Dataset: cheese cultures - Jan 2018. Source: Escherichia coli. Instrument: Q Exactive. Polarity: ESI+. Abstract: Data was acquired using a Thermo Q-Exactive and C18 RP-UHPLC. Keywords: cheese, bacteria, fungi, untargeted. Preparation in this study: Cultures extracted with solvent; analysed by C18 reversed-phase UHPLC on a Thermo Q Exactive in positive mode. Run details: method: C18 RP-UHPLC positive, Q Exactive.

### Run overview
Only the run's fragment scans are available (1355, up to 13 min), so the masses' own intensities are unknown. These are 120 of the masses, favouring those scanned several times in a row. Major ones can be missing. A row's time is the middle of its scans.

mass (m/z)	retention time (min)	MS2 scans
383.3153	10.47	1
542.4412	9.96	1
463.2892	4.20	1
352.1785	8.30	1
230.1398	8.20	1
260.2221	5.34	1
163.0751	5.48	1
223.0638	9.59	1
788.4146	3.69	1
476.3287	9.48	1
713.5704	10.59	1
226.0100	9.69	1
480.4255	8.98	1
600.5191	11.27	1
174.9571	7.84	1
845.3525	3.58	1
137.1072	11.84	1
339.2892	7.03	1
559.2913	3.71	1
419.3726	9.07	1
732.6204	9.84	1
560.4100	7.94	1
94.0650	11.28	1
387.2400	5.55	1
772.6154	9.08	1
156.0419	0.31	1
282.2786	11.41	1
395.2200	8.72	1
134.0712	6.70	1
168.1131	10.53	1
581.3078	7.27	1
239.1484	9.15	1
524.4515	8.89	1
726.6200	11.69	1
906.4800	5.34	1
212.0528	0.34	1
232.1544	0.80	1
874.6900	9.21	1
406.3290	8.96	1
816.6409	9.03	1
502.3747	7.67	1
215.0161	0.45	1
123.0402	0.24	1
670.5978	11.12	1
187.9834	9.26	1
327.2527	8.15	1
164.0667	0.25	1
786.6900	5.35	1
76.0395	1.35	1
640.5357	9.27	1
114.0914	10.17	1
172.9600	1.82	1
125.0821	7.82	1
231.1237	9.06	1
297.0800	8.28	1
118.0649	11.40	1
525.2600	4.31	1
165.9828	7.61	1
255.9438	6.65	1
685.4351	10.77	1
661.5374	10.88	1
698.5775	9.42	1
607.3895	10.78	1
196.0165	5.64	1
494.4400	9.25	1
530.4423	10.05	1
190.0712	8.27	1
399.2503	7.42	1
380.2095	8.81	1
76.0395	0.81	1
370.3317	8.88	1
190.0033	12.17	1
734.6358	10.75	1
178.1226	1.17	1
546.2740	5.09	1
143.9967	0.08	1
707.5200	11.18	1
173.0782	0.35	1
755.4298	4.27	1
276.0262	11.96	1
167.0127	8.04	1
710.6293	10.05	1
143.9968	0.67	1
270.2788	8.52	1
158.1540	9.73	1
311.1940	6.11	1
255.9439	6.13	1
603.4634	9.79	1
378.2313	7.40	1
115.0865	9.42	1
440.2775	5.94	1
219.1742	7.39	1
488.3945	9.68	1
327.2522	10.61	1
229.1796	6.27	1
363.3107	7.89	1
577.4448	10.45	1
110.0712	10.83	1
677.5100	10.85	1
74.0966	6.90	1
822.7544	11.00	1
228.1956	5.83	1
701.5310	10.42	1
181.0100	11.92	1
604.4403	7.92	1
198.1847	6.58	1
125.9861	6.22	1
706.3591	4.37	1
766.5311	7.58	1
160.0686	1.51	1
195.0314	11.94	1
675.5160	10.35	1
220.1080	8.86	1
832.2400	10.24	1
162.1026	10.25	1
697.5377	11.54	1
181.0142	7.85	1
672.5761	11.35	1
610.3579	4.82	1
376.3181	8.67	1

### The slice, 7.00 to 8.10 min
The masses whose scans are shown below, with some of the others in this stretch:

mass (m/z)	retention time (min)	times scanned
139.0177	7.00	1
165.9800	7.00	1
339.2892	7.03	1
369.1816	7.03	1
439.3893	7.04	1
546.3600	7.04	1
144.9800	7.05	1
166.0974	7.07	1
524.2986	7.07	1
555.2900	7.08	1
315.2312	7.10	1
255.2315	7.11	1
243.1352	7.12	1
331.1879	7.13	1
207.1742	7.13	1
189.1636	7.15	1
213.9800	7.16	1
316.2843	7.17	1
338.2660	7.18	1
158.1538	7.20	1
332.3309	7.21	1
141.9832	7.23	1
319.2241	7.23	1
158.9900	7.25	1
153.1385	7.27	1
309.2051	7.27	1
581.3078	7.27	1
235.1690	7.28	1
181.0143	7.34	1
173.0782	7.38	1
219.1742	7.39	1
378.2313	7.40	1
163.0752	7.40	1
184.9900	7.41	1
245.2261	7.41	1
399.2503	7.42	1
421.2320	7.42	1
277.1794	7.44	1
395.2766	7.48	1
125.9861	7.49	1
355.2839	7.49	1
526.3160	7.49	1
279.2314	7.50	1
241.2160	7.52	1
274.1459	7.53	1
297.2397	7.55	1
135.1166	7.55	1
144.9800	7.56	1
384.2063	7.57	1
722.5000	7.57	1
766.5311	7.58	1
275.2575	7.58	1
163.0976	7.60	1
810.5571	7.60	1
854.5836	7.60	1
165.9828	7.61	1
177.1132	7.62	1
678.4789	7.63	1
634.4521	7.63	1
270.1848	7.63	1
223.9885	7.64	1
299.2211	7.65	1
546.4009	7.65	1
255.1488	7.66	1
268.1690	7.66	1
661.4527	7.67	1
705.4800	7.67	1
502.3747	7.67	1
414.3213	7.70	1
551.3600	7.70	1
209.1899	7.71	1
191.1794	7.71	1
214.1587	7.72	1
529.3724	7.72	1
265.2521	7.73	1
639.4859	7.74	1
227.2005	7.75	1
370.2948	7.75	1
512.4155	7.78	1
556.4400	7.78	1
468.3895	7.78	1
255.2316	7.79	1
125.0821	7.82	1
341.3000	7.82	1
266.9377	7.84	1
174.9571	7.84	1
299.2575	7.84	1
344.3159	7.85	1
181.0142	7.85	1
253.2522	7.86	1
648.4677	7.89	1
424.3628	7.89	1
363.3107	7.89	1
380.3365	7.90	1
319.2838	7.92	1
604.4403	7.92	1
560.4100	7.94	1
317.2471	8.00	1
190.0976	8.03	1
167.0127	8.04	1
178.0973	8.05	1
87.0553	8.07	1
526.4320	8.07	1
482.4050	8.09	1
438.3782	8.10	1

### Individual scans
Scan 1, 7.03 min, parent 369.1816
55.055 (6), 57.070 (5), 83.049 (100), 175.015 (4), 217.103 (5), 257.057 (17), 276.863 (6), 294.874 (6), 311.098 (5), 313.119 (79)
Tentative formulas, best first: C19H30O5P+ 0.53. If right, neutral C19H29O5P, [M+H]+. Assuming C19H30O5P+: fragment formulas: 313.119 C15H22O5P+, 257.057 C11H14O5P+, 175.015 C6H8O4P+, 83.049 C5H7O+, 57.070 C4H9+, 55.055 C4H7+. Mass differences fit C4H8 to 313.119.

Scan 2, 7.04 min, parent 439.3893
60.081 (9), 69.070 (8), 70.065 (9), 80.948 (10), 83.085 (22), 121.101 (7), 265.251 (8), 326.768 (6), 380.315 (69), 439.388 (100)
Tentative formulas, best first: C26H51N2O3+ 0.83. If right, neutral C26H50N2O3, [M+H]+. Assuming C26H51N2O3+: fragments: 380.315 C23H42NO3+, 121.101 C9H13+, 83.085 C6H11+, 70.065 C4H8N+, 69.070 C5H9+, 60.081 C3H10N+. Mass differences fit C3H9N to 380.315.

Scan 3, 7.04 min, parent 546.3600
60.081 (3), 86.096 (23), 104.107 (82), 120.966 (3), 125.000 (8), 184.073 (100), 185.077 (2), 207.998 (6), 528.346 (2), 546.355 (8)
Small ions: 104.107 C5H14NO+, 86.096 C5H12N+.

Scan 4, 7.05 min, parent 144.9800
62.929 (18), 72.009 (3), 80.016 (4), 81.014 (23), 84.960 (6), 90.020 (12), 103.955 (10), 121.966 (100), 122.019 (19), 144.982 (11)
Likely inorganic or metal-containing ion. A better scan would help confirm this. (p = 0.78)

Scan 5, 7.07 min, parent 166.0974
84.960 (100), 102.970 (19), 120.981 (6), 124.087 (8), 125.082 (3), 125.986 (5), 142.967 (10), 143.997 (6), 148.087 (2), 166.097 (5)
Ion formula probably C8H12N3O+. Another ion of the same compound would help confirm this. Much of the strong signal is not assigned to this ion.

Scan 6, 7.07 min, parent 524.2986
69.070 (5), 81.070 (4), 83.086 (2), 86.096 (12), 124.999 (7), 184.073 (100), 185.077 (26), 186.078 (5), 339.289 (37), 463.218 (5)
A weak lead: PC 16:1;O, C24H46NO9P, [M+H]+. (p = 0.67).
Peaks: 69.070: C5H9+; 81.070: C6H9+; 86.096: C5H12N+; 124.999: C2H6O4P+; 184.073: C5H15NO4P+; 339.289: C21H39O3+ (loss of C3H8NO6P)

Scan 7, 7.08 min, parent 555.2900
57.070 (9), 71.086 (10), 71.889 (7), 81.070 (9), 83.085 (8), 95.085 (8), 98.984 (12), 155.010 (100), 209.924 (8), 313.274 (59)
Likely the lipid LPI 16:0 (C25H49O12P, [M+H-H2O]+). (p = 0.80).
Peaks: 57.070: C4H9+; 71.086: C5H11+; 81.070: C6H9+; 83.085: C6H11+; 95.085: C7H11+; 98.984: H4O4P+; 155.010: C3H8O5P+; 313.274: C19H37O3+

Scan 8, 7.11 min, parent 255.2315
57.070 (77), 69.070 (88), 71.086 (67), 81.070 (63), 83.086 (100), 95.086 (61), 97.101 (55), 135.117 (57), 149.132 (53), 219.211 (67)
The ion is C16H31O2+. (p = 1.00). Class: Fatty Acyls.
Peaks: 57.070: C4H9+ (loss of C12H22O2); 69.070: C5H9+ (loss of C11H22O2); 71.086: C5H11+ (loss of C11H20O2); 81.070: C6H9+ (loss of C10H22O2); 83.086: C6H11+ (loss of C10H20O2); 95.086: C7H11+ (loss of C9H20O2); 97.101: C7H13+ (loss of C9H18O2); 135.117: C10H15+; 219.211: C16H27+ (loss of 2 H2O)

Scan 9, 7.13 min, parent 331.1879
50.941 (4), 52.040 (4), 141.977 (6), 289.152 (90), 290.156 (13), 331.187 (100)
The ion is C18H28NaO4+. Another ion of the same compound would help confirm this. Much of the strong signal is not assigned to this ion.

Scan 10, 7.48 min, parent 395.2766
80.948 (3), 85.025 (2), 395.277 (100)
The ion is C21H40NaO5+. Another ion of the same compound would help confirm this.

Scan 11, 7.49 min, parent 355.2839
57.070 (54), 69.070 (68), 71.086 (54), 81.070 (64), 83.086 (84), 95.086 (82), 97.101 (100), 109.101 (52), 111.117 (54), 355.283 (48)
The ion is C21H39O4+. (p = 1.00).
Peaks: 57.070: C4H9+; 69.070: C5H9+; 71.086: C5H11+; 81.070: C6H9+; 83.086: C6H11+; 95.086: C7H11+; 97.101: C7H13+; 109.101: C8H13+; 111.117: C8H15+; 355.283: C21H39O4+ (precursor)

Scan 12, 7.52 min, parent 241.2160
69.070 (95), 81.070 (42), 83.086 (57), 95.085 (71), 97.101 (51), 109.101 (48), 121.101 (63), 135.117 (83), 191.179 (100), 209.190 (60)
Ion C15H29O2+, likely [M+H]+ of C15H28O2; structure open. (p = 0.77). Class: Fatty Acyls.
Peaks: 69.070: C5H9+ (loss of C10H20O2); 81.070: C6H9+ (loss of C9H20O2); 83.086: C6H11+ (loss of C9H18O2); 95.085: C7H11+ (loss of C8H18O2); 97.101: C7H13+ (loss of C8H16O2); 109.101: C8H13+ (loss of C7H16O2); 121.101: C9H13+; 191.179: C14H23+; 209.190: C14H25O+ (loss of CH4O)

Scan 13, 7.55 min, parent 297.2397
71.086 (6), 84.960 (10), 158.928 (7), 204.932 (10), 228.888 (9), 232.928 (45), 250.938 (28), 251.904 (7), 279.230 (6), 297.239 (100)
Likely inorganic or metal-containing ion. (p = 0.80)

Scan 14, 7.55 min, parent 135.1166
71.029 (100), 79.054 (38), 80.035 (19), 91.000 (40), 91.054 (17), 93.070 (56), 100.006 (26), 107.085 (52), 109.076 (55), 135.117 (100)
The ion is C10H15+.

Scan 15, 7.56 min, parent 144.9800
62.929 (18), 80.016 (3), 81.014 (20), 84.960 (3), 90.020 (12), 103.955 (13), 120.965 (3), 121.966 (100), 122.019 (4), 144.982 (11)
Likely inorganic or metal-containing ion. A better scan would help confirm this. (p = 0.78)

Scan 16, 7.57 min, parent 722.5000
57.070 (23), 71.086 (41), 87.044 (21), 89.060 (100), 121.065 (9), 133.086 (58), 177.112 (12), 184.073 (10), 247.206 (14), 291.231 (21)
[M+NH4]+ of C37H68O12; a weak lead is CCCCCCCCCc1ccc(OCCOCCOCCOCCOCCOCCOCCOCCOCCOCCOCCO)cc1 or something close to it. (p = 0.52). Class: Phenol ethers.
Peaks: 57.070: C4H9+; 71.086: C5H11+; 87.044: C4H7O2+; 89.060: C4H9O2+; 121.065: C8H9O+; 133.086: C6H13O3+; 177.112: C8H17O4+; 247.206: C17H27O+; 291.231: C19H31O2+
Possible structures for C37H68O12 [M+NH4]+ (probability): 37% CCCCCCCCCc1ccc(OCCOCCOCCOCCOCCOCCOCCOCCOCCOCCOCCO)cc1; 11% CCCCCCC(C)(C)c1ccc(OCCOCCOCCOCCOCCOCCOCCOCCOCCOCCOCCO)cc1; 6% CCC(C)CCC(CC)c1ccc(OCCOCCOCCOCCOCCOCCOCCOCCOCCOCCOCCO)cc1; 46% none of these

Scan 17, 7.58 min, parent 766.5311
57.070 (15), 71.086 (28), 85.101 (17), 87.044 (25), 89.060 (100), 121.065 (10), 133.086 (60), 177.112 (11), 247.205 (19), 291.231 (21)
[M+NH4]+ of C39H72O13; a weak lead is CCCCCCCCCc1ccc(OCCOCCOCCOCCOCCOCCOCCOCCOCCOCCOCCOCCO)cc1 or something close to it. (p = 0.53). Class: Phenol ethers.
Peaks: 57.070: C4H9+; 71.086: C5H11+; 85.101: C6H13+; 87.044: C4H7O2+; 89.060: C4H9O2+; 121.065: C8H9O+; 133.086: C6H13O3+; 177.112: C8H17O4+; 247.205: C17H27O+; 291.231: C19H31O2+
Possible structures for C39H72O13 [M+NH4]+ (probability): 34% CCCCCCCCCc1ccc(OCCOCCOCCOCCOCCOCCOCCOCCOCCOCCOCCOCCO)cc1; 10% CCCCCCC(C)(C)c1ccc(OCCOCCOCCOCCOCCOCCOCCOCCOCCOCCOCCOCCO)cc1; 6% CCC(C)CCC(CC)c1ccc(OCCOCCOCCOCCOCCOCCOCCOCCOCCOCCOCCOCCO)cc1; 3% CCCCC(CCCC)c1ccc(OCCOCCOCCOCCOCCOCCOCCOCCOCCOCCOCCOCCO)cc1; 47% none of these

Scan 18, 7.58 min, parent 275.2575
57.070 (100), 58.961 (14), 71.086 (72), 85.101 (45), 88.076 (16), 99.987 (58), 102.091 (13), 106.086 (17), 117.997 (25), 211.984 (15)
Ion C16H35O3+, likely [M+H]+ of C16H34O3; structure open. (p = 0.74).
Peaks: 57.070: C4H9+; 71.086: C5H11+; 85.101: C6H13+ (loss of C10H22O3)
Possible structures for C16H34O3 [M+H]+ (probability): 39% 2-(2-dodecoxyethoxy)ethanol, CCCCCCCCCCCCOCCOCCO; 5% 2-[2-(9-methylundecoxy)ethoxy]ethanol, CCC(C)CCCCCCCCOCCOCCO; 4% 2-[2-(7-methylundecoxy)ethoxy]ethanol, CCCCC(C)CCCCCCOCCOCCO; 52% none of these

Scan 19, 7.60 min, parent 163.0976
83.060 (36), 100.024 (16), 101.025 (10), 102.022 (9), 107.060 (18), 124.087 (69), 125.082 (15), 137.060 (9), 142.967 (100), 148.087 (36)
Ion formula probably C8H11N4+. This spectrum alone may not be enough to confirm it.

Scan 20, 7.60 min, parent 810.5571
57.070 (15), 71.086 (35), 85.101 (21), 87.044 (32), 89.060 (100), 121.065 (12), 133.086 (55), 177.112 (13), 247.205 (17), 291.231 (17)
[M+NH4]+ of C41H76O14; a weak lead is CCCCCCCCCc1ccc(OCCOCCOCCOCCOCCOCCOCCOCCOCCOCCOCCOCCOCCO)cc1 or something close to it. (p = 0.52).
Peaks: 57.070: C4H9+; 71.086: C5H11+; 85.101: C6H13+; 87.044: C4H7O2+; 89.060: C4H9O2+; 121.065: C8H9O+; 133.086: C6H13O3+; 177.112: C8H17O4+; 247.205: C17H27O+; 291.231: C19H31O2+
Possible structures for C41H76O14 [M+NH4]+ (probability): 23% CCCCCCCCCc1ccc(OCCOCCOCCOCCOCCOCCOCCOCCOCCOCCOCCOCCOCCO)cc1; 5% CCCCCCC(C)(C)c1ccc(OCCOCCOCCOCCOCCOCCOCCOCCOCCOCCOCCOCCOCCO)cc1; 5% CCC(C)CCC(CC)c1ccc(OCCOCCOCCOCCOCCOCCOCCOCCOCCOCCOCCOCCOCCO)cc1; 3% CCCCCC(C)(CC)c1ccc(OCCOCCOCCOCCOCCOCCOCCOCCOCCOCCOCCOCCOCCO)cc1; 64% none of these

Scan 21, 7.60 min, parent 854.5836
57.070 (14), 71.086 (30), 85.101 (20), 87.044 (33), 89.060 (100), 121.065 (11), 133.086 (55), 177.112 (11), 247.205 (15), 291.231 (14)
[M+NH4]+ of C43H80O15; a weak lead is CCCCCCCCCc1ccc(OCCOCCOCCOCCOCCOCCOCCOCCOCCOCCOCCOCCOCCOCCO)cc1 or something close to it. (p = 0.52). Class: Phenol ethers.
Peaks: 57.070: C4H9+; 71.086: C5H11+; 85.101: C6H13+; 87.044: C4H7O2+; 89.060: C4H9O2+; 121.065: C8H9O+; 133.086: C6H13O3+; 177.112: C8H17O4+; 247.205: C17H27O+; 291.231: C19H31O2+
Possible structures for C43H80O15 [M+NH4]+ (probability): 33% CCCCCCCCCc1ccc(OCCOCCOCCOCCOCCOCCOCCOCCOCCOCCOCCOCCOCCOCCO)cc1; 6% CCC(C)CCC(CC)c1ccc(OCCOCCOCCOCCOCCOCCOCCOCCOCCOCCOCCOCCOCCOCCO)cc1; 4% CCCCCCC(C)(C)c1ccc(OCCOCCOCCOCCOCCOCCOCCOCCOCCOCCOCCOCCOCCOCCO)cc1; 57% none of these

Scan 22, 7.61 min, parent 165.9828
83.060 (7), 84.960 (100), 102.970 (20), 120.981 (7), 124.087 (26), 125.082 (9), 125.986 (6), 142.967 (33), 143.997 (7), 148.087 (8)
Likely inorganic or metal-containing ion. A better scan would help confirm this. (p = 0.78)

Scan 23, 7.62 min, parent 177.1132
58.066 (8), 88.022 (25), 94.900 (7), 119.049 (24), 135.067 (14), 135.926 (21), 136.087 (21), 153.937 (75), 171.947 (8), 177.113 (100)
The ion is C9H13N4+. Another ion of the same compound would help confirm this.

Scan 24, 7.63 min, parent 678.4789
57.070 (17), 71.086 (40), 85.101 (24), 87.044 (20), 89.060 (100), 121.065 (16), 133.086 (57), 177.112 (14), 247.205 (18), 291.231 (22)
Ion C35H68NO11+, likely [M+NH4]+ of C35H64O11; structure open. (p = 0.98). Class: Phenol ethers.
Peaks: 57.070: C4H9+; 71.086: C5H11+; 85.101: C6H13+; 87.044: C4H7O2+; 89.060: C4H9O2+; 121.065: C8H9O+; 133.086: C6H13O3+; 177.112: C8H17O4+; 247.205: C17H27O+; 291.231: C19H31O2+
Possible structures for C35H64O11 [M+NH4]+ (probability): 29% CCCCCCCCCc1ccc(OCCOCCOCCOCCOCCOCCOCCOCCOCCOCCO)cc1; 14% CCCCCCC(C)(C)c1ccc(OCCOCCOCCOCCOCCOCCOCCOCCOCCOCCO)cc1; 6% CC(C)C(C)CC(C)(C)c1ccc(OCCOCCOCCOCCOCCOCCOCCOCCOCCOCCO)cc1; 3% CC(C)CCCCCCc1ccc(OCCOCCOCCOCCOCCOCCOCCOCCOCCOCCO)cc1; 48% none of these

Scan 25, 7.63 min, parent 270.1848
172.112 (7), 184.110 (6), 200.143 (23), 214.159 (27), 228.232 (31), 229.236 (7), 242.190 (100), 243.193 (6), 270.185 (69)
Ion C18H24NO+, likely [M+H]+ of C18H23NO; structure open. (p = 0.79).
Peaks: 172.112: C12H14N+ (loss of C6H10O); 200.143: C14H18N+ (loss of C4H6O); 214.159: C15H20N+ (loss of C3H4O); 242.190: C17H24N+ (loss of CO); 270.185: C18H24NO+ (precursor)

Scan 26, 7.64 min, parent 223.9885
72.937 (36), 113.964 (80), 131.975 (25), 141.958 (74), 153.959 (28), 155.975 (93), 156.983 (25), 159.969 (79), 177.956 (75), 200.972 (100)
Likely inorganic or metal-containing ion. (p = 0.80)

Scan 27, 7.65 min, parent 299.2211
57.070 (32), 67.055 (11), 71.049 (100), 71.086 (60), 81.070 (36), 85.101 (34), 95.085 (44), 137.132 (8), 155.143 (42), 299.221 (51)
Ion formula probably C17H31O4+.
Peaks: 57.070: C4H9+; 67.055: C5H7+; 71.049: C4H7O+; 71.086: C5H11+; 81.070: C6H9+; 85.101: C6H13+; 95.085: C7H11+; 137.132: C10H17+ (loss of C7H14O4); 155.143: C10H19O+ (loss of C7H12O3); 299.221: C17H31O4+ (precursor)

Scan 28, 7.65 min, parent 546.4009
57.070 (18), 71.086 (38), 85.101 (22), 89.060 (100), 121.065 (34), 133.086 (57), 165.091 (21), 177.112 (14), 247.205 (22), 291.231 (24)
[M+NH4]+ of C29H52O8; a weak lead is CCCCCCCCCc1ccc(OCCOCCOCCOCCOCCOCCOCCO)cc1 or something close to it. (p = 0.52). Class: Benzene and substituted derivatives.
Peaks: 57.070: C4H9+; 71.086: C5H11+; 85.101: C6H13+; 121.065: C8H9O+; 165.091: C10H13O2+; 247.205: C17H27O+; 291.231: C19H31O2+
Possible structures for C29H52O8 [M+NH4]+ (probability): 22% CCCCCCCCCc1ccc(OCCOCCOCCOCCOCCOCCOCCO)cc1; 18% CCCCCCC(C)(C)c1ccc(OCCOCCOCCOCCOCCOCCOCCO)cc1; 60% none of these

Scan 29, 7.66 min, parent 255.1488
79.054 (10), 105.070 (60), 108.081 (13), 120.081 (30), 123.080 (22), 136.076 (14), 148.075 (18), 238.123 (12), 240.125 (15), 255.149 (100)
Ion C16H19N2O+, likely [M+H]+ of C16H18N2O; structure open. (p = 0.98).
Peaks: 79.054: C6H7+ (loss of C10H12N2O); 105.070: C8H9+ (loss of C8H10N2O); 108.081: C7H10N+ (loss of C9H9NO); 120.081: C8H10N+ (loss of C8H9NO); 123.080: C8H11O+ (loss of C8H8N2); 136.076: C8H10NO+ (loss of C8H9N); 148.075: C9H10NO+ (loss of C7H9N); 238.123: C16H16NO+ (loss of NH3); 240.125: C15H16N2O+•; 255.149: C16H19N2O+ (precursor)

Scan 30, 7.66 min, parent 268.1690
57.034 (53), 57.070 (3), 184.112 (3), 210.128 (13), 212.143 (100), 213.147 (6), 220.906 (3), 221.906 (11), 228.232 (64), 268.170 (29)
Ion C18H22NO+, likely [M+H]+ of C18H21NO; structure open. (p = 0.80).
Peaks: 57.034: C3H5O+; 210.128: C15H16N+ (loss of C3H6O); 212.143: C15H18N+ (loss of C3H4O); 268.170: C18H22NO+ (precursor)

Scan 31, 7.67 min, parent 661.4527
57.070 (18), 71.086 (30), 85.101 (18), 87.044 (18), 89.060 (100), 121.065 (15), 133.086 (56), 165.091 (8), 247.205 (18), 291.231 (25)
Comes out with scan 24, and the two masses fit one molecule, C35H64O11, as [M+NH4]+ there and [M+H]+ here. [M+H]+ of C35H64O11; a weak lead is CCCCCCCCCc1ccc(OCCOCCOCCOCCOCCOCCOCCOCCOCCOCCO)cc1 or something close to it. (p = 0.52). Class: Phenol ethers.
Peaks: 57.070: C4H9+; 71.086: C5H11+; 85.101: C6H13+; 87.044: C4H7O2+; 89.060: C4H9O2+; 121.065: C8H9O+; 133.086: C6H13O3+; 165.091: C10H13O2+; 247.205: C17H27O+; 291.231: C19H31O2+
Possible structures for C35H64O11 [M+H]+ (probability): 33% CCCCCCCCCc1ccc(OCCOCCOCCOCCOCCOCCOCCOCCOCCOCCO)cc1; 8% CC(C)CC(C)CC(C)c1ccc(OCCOCCOCCOCCOCCOCCOCCOCCOCCOCCO)cc1; 6% CC(C)C(C)CC(C)(C)c1ccc(OCCOCCOCCOCCOCCOCCOCCOCCOCCOCCO)cc1; 4% CCCCCCC(C)(C)c1ccc(OCCOCCOCCOCCOCCOCCOCCOCCOCCOCCO)cc1; 3% CCCCCCCCCc1ccccc1OCCOCCOCCOCCOCCOCCOCCOCCOCCOCCO; 46% none of these

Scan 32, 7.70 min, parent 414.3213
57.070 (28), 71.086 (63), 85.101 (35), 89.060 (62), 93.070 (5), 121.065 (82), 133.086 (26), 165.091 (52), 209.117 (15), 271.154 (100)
The ion is C23H44NO5+. (p = 1.00).
Peaks: 57.070: C4H9+; 71.086: C5H11+; 85.101: C6H13+; 93.070: C7H9+; 121.065: C8H9O+; 165.091: C10H13O2+; 209.117: C12H17O3+; 271.154: C14H23O5+ (loss of C9H21N)

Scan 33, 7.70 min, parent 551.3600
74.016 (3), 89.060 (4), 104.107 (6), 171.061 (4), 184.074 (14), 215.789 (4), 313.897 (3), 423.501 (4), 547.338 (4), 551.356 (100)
Small ions: 104.107 C5H14NO+, 89.060 C4H9O2+.

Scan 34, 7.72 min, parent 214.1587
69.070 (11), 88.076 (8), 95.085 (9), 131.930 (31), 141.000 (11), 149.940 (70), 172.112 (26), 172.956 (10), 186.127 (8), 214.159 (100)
Mass differences fit C2H4 to 186.127, C3H6 to 172.112. Small ions: 172.112 C12H14N+, 95.085 C7H11+, 69.070 C5H9+.

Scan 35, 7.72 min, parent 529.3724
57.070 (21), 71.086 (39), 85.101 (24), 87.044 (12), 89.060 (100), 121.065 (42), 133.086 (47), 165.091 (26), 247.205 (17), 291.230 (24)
Elutes with scan 28, and together they fit one molecule, C29H52O8, as [M+NH4]+ there and [M+H]+ here. So this ion is probably C29H53O8+.
Peaks: 57.070: C4H9+; 71.086: C5H11+; 85.101: C6H13+; 87.044: C4H7O2+; 121.065: C8H9O+; 165.091: C10H13O2+; 247.205: C17H27O+; 291.230: C19H31O2+
Possible structures for C29H52O8 [M+H]+ (probability): 43% CCCCCCCCCc1ccc(OCCOCCOCCOCCOCCOCCOCCO)cc1; 5% CCCCCCC(C)(C)c1ccc(OCCOCCOCCOCCOCCOCCOCCO)cc1; 3% CCCCCCCCCc1ccccc1OCCOCCOCCOCCOCCOCCOCCO; 49% none of these

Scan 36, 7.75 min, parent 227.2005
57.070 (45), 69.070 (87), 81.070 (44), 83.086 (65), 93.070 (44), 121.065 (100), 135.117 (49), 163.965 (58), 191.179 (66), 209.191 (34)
The ion is C14H27O2+. (p = 1.00).
Peaks: 57.070: C4H9+ (loss of C10H18O2); 69.070: C5H9+ (loss of C9H18O2); 81.070: C6H9+ (loss of C8H18O2); 83.086: C6H11+ (loss of C8H16O2); 93.070: C7H9+; 191.179: C14H23+ (loss of 2 H2O)

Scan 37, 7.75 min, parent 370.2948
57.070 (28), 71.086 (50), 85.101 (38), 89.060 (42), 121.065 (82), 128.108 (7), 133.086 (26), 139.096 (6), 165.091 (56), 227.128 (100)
The ion is C21H40NO4+. (p = 1.00). Class: Phenol ethers.
Peaks: 57.070: C4H9+; 71.086: C5H11+; 85.101: C6H13+; 121.065: C8H9O+; 165.091: C10H13O2+; 227.128: C12H19O4+ (loss of C9H21N)

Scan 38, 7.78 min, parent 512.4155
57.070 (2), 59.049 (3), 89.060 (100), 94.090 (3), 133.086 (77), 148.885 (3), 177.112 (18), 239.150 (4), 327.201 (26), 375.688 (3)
Ion C26H58NO8+, likely [M+NH4]+ of C26H54O8; structure open. (p = 0.96). Class: Organooxygen compounds.
Peaks: 89.060: C4H9O2+; 133.086: C6H13O3+; 177.112: C8H17O4+; 327.201: C14H31O8+ (loss of C12H27N)

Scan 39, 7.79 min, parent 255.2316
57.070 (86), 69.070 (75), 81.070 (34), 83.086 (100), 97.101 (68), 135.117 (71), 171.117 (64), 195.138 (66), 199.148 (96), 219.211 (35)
The ion is C16H31O2+. (p = 1.00). Class: Fatty Acyls.
Peaks: 57.070: C4H9+ (loss of C12H22O2); 69.070: C5H9+ (loss of C11H22O2); 81.070: C6H9+ (loss of C10H22O2); 83.086: C6H11+ (loss of C10H20O2); 97.101: C7H13+ (loss of C9H18O2); 135.117: C10H15+; 219.211: C16H27+ (loss of 2 H2O)

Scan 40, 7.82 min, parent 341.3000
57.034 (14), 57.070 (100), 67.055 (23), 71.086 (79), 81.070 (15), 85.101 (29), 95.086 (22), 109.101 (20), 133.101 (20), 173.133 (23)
Small ions: 133.101 C10H13+, 109.101 C8H13+, 95.086 C7H11+, 85.101 C6H13+, 81.070 C6H9+, 71.086 C5H11+, 67.055 C5H7+, 57.070 C4H9+, 57.034 C3H5O+.

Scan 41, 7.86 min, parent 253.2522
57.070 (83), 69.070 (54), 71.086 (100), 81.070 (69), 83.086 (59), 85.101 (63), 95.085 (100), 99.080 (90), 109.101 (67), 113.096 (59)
The ion is C17H33O+. (p = 1.00).
Peaks: 57.070: C4H9+ (loss of C13H24O); 69.070: C5H9+ (loss of C12H24O); 71.086: C5H11+ (loss of C12H22O); 81.070: C6H9+ (loss of C11H24O); 83.086: C6H11+ (loss of C11H22O); 85.101: C6H13+ (loss of C11H20O); 95.085: C7H11+ (loss of C10H22O); 99.080: C6H11O+ (loss of C11H22); 109.101: C8H13+ (loss of C9H20O); 113.096: C7H13O+ (loss of C10H20)

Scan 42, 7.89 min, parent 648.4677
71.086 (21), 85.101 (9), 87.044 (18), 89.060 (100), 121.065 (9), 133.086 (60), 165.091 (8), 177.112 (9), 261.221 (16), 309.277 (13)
Level 3: related to the [M+NH4]+ ion of Nonoxynol-9, CCCCCCCCCc1ccc(OCCOCCOCCOCCOCCOCCOCCOCCOCCO)cc1, with +CH2 (+14.0157 Da). 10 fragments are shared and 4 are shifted. So [M+NH4]+ of C34H62O10. Suggests one more CH2 (methylated form or homolog). Treat the relationship as a lead only.
Peaks: 71.086: C5H11+; 85.101: C6H13+; 87.044: C4H7O2+; 121.065: C8H9O+; 165.091: C10H13O2+; 261.221: C18H29O+

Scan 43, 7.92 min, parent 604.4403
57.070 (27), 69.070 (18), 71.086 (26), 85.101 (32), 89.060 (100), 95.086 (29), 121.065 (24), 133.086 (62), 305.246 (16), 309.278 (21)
Ion C32H62NO9+, likely [M+NH4]+ of C32H58O9; structure open. (p = 0.92).
Peaks: 57.070: C4H9+; 69.070: C5H9+; 71.086: C5H11+; 85.101: C6H13+; 95.086: C7H11+; 121.065: C8H9O+; 305.246: C20H33O2+; 309.278: C20H37O2+
Possible structures for C32H58O9 [M+NH4]+ (probability): 14% CCCCCCCCCCc1ccc(OCCOCCOCCOCCOCCOCCOCCOCCO)cc1 (in silico); 86% none of these

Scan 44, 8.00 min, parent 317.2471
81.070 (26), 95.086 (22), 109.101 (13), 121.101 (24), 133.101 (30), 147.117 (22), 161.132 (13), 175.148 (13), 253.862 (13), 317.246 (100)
The ion is C21H33O2+. (p = 1.00).
Peaks: 81.070: C6H9+; 95.086: C7H11+; 109.101: C8H13+; 121.101: C9H13+ (loss of C12H20O2); 133.101: C10H13+ (loss of C11H20O2); 147.117: C11H15+ (loss of C10H18O2); 161.132: C12H17+ (loss of C9H16O2); 175.148: C13H19+ (loss of C8H14O2); 317.246: C21H33O2+ (precursor)

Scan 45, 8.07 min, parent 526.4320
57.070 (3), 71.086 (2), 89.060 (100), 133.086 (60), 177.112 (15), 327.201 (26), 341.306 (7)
Ion C27H60NO8+, likely [M+NH4]+ of C27H56O8; structure open. (p = 0.97). Class: Organooxygen compounds.
Peaks: 327.201: C14H31O8+ (loss of C13H29N)
Possible structures for C27H56O8 [M+NH4]+ (probability): 19% CCCCCCCCCCCCCOCCOCCOCCOCCOCCOCCOCCO; 10% CCCCCCCCCCCC(C)OCCOCCOCCOCCOCCOCCOCCO (in silico); 71% none of these

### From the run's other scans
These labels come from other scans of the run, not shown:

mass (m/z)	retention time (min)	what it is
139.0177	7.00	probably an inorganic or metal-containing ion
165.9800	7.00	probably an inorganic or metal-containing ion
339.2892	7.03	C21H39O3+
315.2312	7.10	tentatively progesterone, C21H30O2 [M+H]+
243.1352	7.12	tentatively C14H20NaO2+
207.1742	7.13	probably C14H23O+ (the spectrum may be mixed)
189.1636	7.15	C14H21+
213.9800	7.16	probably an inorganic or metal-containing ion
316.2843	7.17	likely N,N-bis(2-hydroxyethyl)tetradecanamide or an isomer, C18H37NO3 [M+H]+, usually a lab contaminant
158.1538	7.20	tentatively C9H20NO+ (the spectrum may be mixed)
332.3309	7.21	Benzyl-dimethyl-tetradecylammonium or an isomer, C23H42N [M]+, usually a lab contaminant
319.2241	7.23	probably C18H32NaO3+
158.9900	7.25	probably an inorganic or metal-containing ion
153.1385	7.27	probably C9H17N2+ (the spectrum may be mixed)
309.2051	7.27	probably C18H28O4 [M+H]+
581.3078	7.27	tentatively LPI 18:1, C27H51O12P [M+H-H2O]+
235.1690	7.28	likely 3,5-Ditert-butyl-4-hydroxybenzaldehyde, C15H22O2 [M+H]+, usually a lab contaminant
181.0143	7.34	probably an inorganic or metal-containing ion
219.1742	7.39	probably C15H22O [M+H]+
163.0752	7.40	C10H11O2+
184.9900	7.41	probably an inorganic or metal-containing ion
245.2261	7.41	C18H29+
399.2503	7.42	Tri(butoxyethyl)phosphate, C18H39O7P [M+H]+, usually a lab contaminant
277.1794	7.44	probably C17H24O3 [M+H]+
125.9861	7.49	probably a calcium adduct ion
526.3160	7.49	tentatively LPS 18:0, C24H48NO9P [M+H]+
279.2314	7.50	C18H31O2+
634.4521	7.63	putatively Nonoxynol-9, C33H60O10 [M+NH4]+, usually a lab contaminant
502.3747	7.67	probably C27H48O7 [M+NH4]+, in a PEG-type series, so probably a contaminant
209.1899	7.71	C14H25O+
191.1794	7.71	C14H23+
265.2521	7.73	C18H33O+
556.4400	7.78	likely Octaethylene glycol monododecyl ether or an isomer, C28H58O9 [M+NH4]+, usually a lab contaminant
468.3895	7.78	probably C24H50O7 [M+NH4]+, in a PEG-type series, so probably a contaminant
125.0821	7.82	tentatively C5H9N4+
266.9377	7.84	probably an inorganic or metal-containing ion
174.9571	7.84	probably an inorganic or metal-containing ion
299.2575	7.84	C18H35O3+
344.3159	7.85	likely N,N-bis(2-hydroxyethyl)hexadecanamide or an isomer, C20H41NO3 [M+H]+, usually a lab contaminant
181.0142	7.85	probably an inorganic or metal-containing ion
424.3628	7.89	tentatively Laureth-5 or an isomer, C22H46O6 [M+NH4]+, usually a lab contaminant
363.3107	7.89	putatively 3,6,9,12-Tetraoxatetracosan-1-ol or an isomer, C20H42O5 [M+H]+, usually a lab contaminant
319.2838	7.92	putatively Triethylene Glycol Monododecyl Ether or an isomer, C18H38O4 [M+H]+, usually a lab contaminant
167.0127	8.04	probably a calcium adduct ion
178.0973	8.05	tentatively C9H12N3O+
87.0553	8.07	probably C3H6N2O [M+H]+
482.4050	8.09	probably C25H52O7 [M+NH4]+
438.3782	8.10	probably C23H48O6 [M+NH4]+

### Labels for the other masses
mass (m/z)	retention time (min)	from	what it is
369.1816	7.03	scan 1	unlabelled
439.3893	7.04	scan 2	unlabelled
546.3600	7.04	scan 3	unlabelled
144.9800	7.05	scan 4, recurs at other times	probably an inorganic or metal-containing ion (perhaps background, or a peak's tail)
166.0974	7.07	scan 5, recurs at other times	tentatively C8H12N3O+ (the spectrum may be mixed) (perhaps background, or a peak's tail)
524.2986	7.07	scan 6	tentatively PC 16:1;O, C24H46NO9P [M+H]+
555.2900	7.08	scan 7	likely LPI 16:0, C25H49O12P [M+H-H2O]+
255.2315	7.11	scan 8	C16H31O2+
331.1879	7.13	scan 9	probably C18H28NaO4+ (the spectrum may be mixed)
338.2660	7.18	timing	probably [M+Na]+ of the molecule that gives 316.2843 (likely N,N-bis(2-hydroxyethyl)tetradecanamide or an isomer), usually a lab contaminant
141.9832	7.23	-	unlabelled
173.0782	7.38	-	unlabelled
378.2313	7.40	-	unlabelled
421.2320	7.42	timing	probably [M+Na]+ of the molecule that gives 399.2503 (Tri(butoxyethyl)phosphate), usually a lab contaminant
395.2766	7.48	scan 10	probably C21H40NaO5+
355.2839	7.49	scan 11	C21H39O4+
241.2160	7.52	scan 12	probably C15H28O2 [M+H]+
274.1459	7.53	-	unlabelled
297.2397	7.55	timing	probably [M+Na]+ of the molecule that gives 275.2575 (C16H34O3)
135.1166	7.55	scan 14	probably C10H15+
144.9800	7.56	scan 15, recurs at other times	probably an inorganic or metal-containing ion (perhaps background, or a peak's tail)
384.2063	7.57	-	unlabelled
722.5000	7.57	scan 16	tentatively CCCCCCCCCc1ccc(OCCOCCOCCOCCOCCOCCOCCOCCOCCOCCOCCO)cc1 or an isomer, C37H68O12 [M+NH4]+, usually a lab contaminant
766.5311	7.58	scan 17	tentatively CCCCCCCCCc1ccc(OCCOCCOCCOCCOCCOCCOCCOCCOCCOCCOCCOCCO)cc1 or an isomer, C39H72O13 [M+NH4]+, usually a lab contaminant
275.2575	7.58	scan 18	probably C16H34O3 [M+H]+
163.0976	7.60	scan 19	tentatively C8H11N4+
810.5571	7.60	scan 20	tentatively CCCCCCCCCc1ccc(OCCOCCOCCOCCOCCOCCOCCOCCOCCOCCOCCOCCOCCO)cc1 or an isomer, C41H76O14 [M+NH4]+, usually a lab contaminant
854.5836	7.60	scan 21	tentatively CCCCCCCCCc1ccc(OCCOCCOCCOCCOCCOCCOCCOCCOCCOCCOCCOCCOCCOCCO)cc1 or an isomer, C43H80O15 [M+NH4]+, usually a lab contaminant
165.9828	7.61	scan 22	probably an inorganic or metal-containing ion
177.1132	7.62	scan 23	probably C9H13N4+
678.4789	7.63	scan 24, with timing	probably [M+NH4]+ of the molecule that gives 661.4527 (C35H64O11), usually a lab contaminant
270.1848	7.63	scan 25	probably C18H23NO [M+H]+
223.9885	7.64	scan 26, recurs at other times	probably an inorganic or metal-containing ion (perhaps background, or a peak's tail)
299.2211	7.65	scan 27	tentatively C17H31O4+
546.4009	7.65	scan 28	tentatively CCCCCCCCCc1ccc(OCCOCCOCCOCCOCCOCCOCCO)cc1 or an isomer, C29H52O8 [M+NH4]+, usually a lab contaminant
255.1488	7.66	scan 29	probably C16H18N2O [M+H]+
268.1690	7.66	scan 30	probably C18H21NO [M+H]+
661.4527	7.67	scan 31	tentatively CCCCCCCCCc1ccc(OCCOCCOCCOCCOCCOCCOCCOCCOCCOCCO)cc1 or an isomer, C35H64O11 [M+H]+, usually a lab contaminant
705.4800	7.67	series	likely an ethoxylated polymer, one of a series 44.026 Da apart in neutral mass
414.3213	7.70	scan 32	C23H44NO5+, in a PEG-type series, so probably a contaminant
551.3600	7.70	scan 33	unlabelled
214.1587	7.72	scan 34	unlabelled
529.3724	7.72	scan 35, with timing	probably [M+H]+ of the molecule that gives 546.4009 (tentatively CCCCCCCCCc1ccc(OCCOCCOCCOCCOCCOCCOCCO)cc1 or an isomer), usually a lab contaminant
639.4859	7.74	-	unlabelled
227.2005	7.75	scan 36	C14H27O2+
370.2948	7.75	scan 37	C21H40NO4+, in a PEG-type series, so probably a contaminant
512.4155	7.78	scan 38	probably C26H54O8 [M+NH4]+, in a PEG-type series, so probably a contaminant
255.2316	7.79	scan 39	C16H31O2+
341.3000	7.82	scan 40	unlabelled
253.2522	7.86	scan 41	C17H33O+
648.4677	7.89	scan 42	probably C34H62O10 [M+NH4]+
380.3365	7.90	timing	probably [M+NH4]+ of the molecule that gives 363.3107 (putatively 3,6,9,12-Tetraoxatetracosan-1-ol or an isomer), usually a lab contaminant
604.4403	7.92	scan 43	probably C32H58O9 [M+NH4]+
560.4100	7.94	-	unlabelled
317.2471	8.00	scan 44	C21H33O2+
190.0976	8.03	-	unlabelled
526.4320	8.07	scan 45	probably C27H56O8 [M+NH4]+

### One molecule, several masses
- At 7.17 min, 2 masses probably come from one molecule, likely N,N-bis(2-hydroxyethyl)tetradecanamide or an isomer (C18H37NO3), usually a lab contaminant: 316.2843 [M+H]+ and 338.2660 [M+Na]+.
- At 7.42 min, 2 masses probably come from one molecule, Tri(butoxyethyl)phosphate (C18H39O7P), usually a lab contaminant: 399.2503 [M+H]+ and 421.2320 [M+Na]+.
- At 7.58 min, 2 masses probably come from one molecule, C16H34O3: 275.2575 [M+H]+ and 297.2397 [M+Na]+.
- At 7.65 min, 2 masses probably come from one molecule, tentatively CCCCCCCCCc1ccc(OCCOCCOCCOCCOCCOCCOCCO)cc1 or an isomer (C29H52O8), usually a lab contaminant: 546.4009 [M+NH4]+ and 529.3724 [M+H]+.
- At 7.67 min, 2 masses probably come from one molecule, tentatively CCCCCCCCCc1ccc(OCCOCCOCCOCCOCCOCCOCCOCCOCCOCCO)cc1 or an isomer (C35H64O11), usually a lab contaminant: 661.4527 [M+H]+ and 678.4789 [M+NH4]+.
- At 7.89 min, 2 masses probably come from one molecule, putatively 3,6,9,12-Tetraoxatetracosan-1-ol or an isomer (C20H42O5), usually a lab contaminant: 363.3107 [M+H]+ and 380.3365 [M+NH4]+.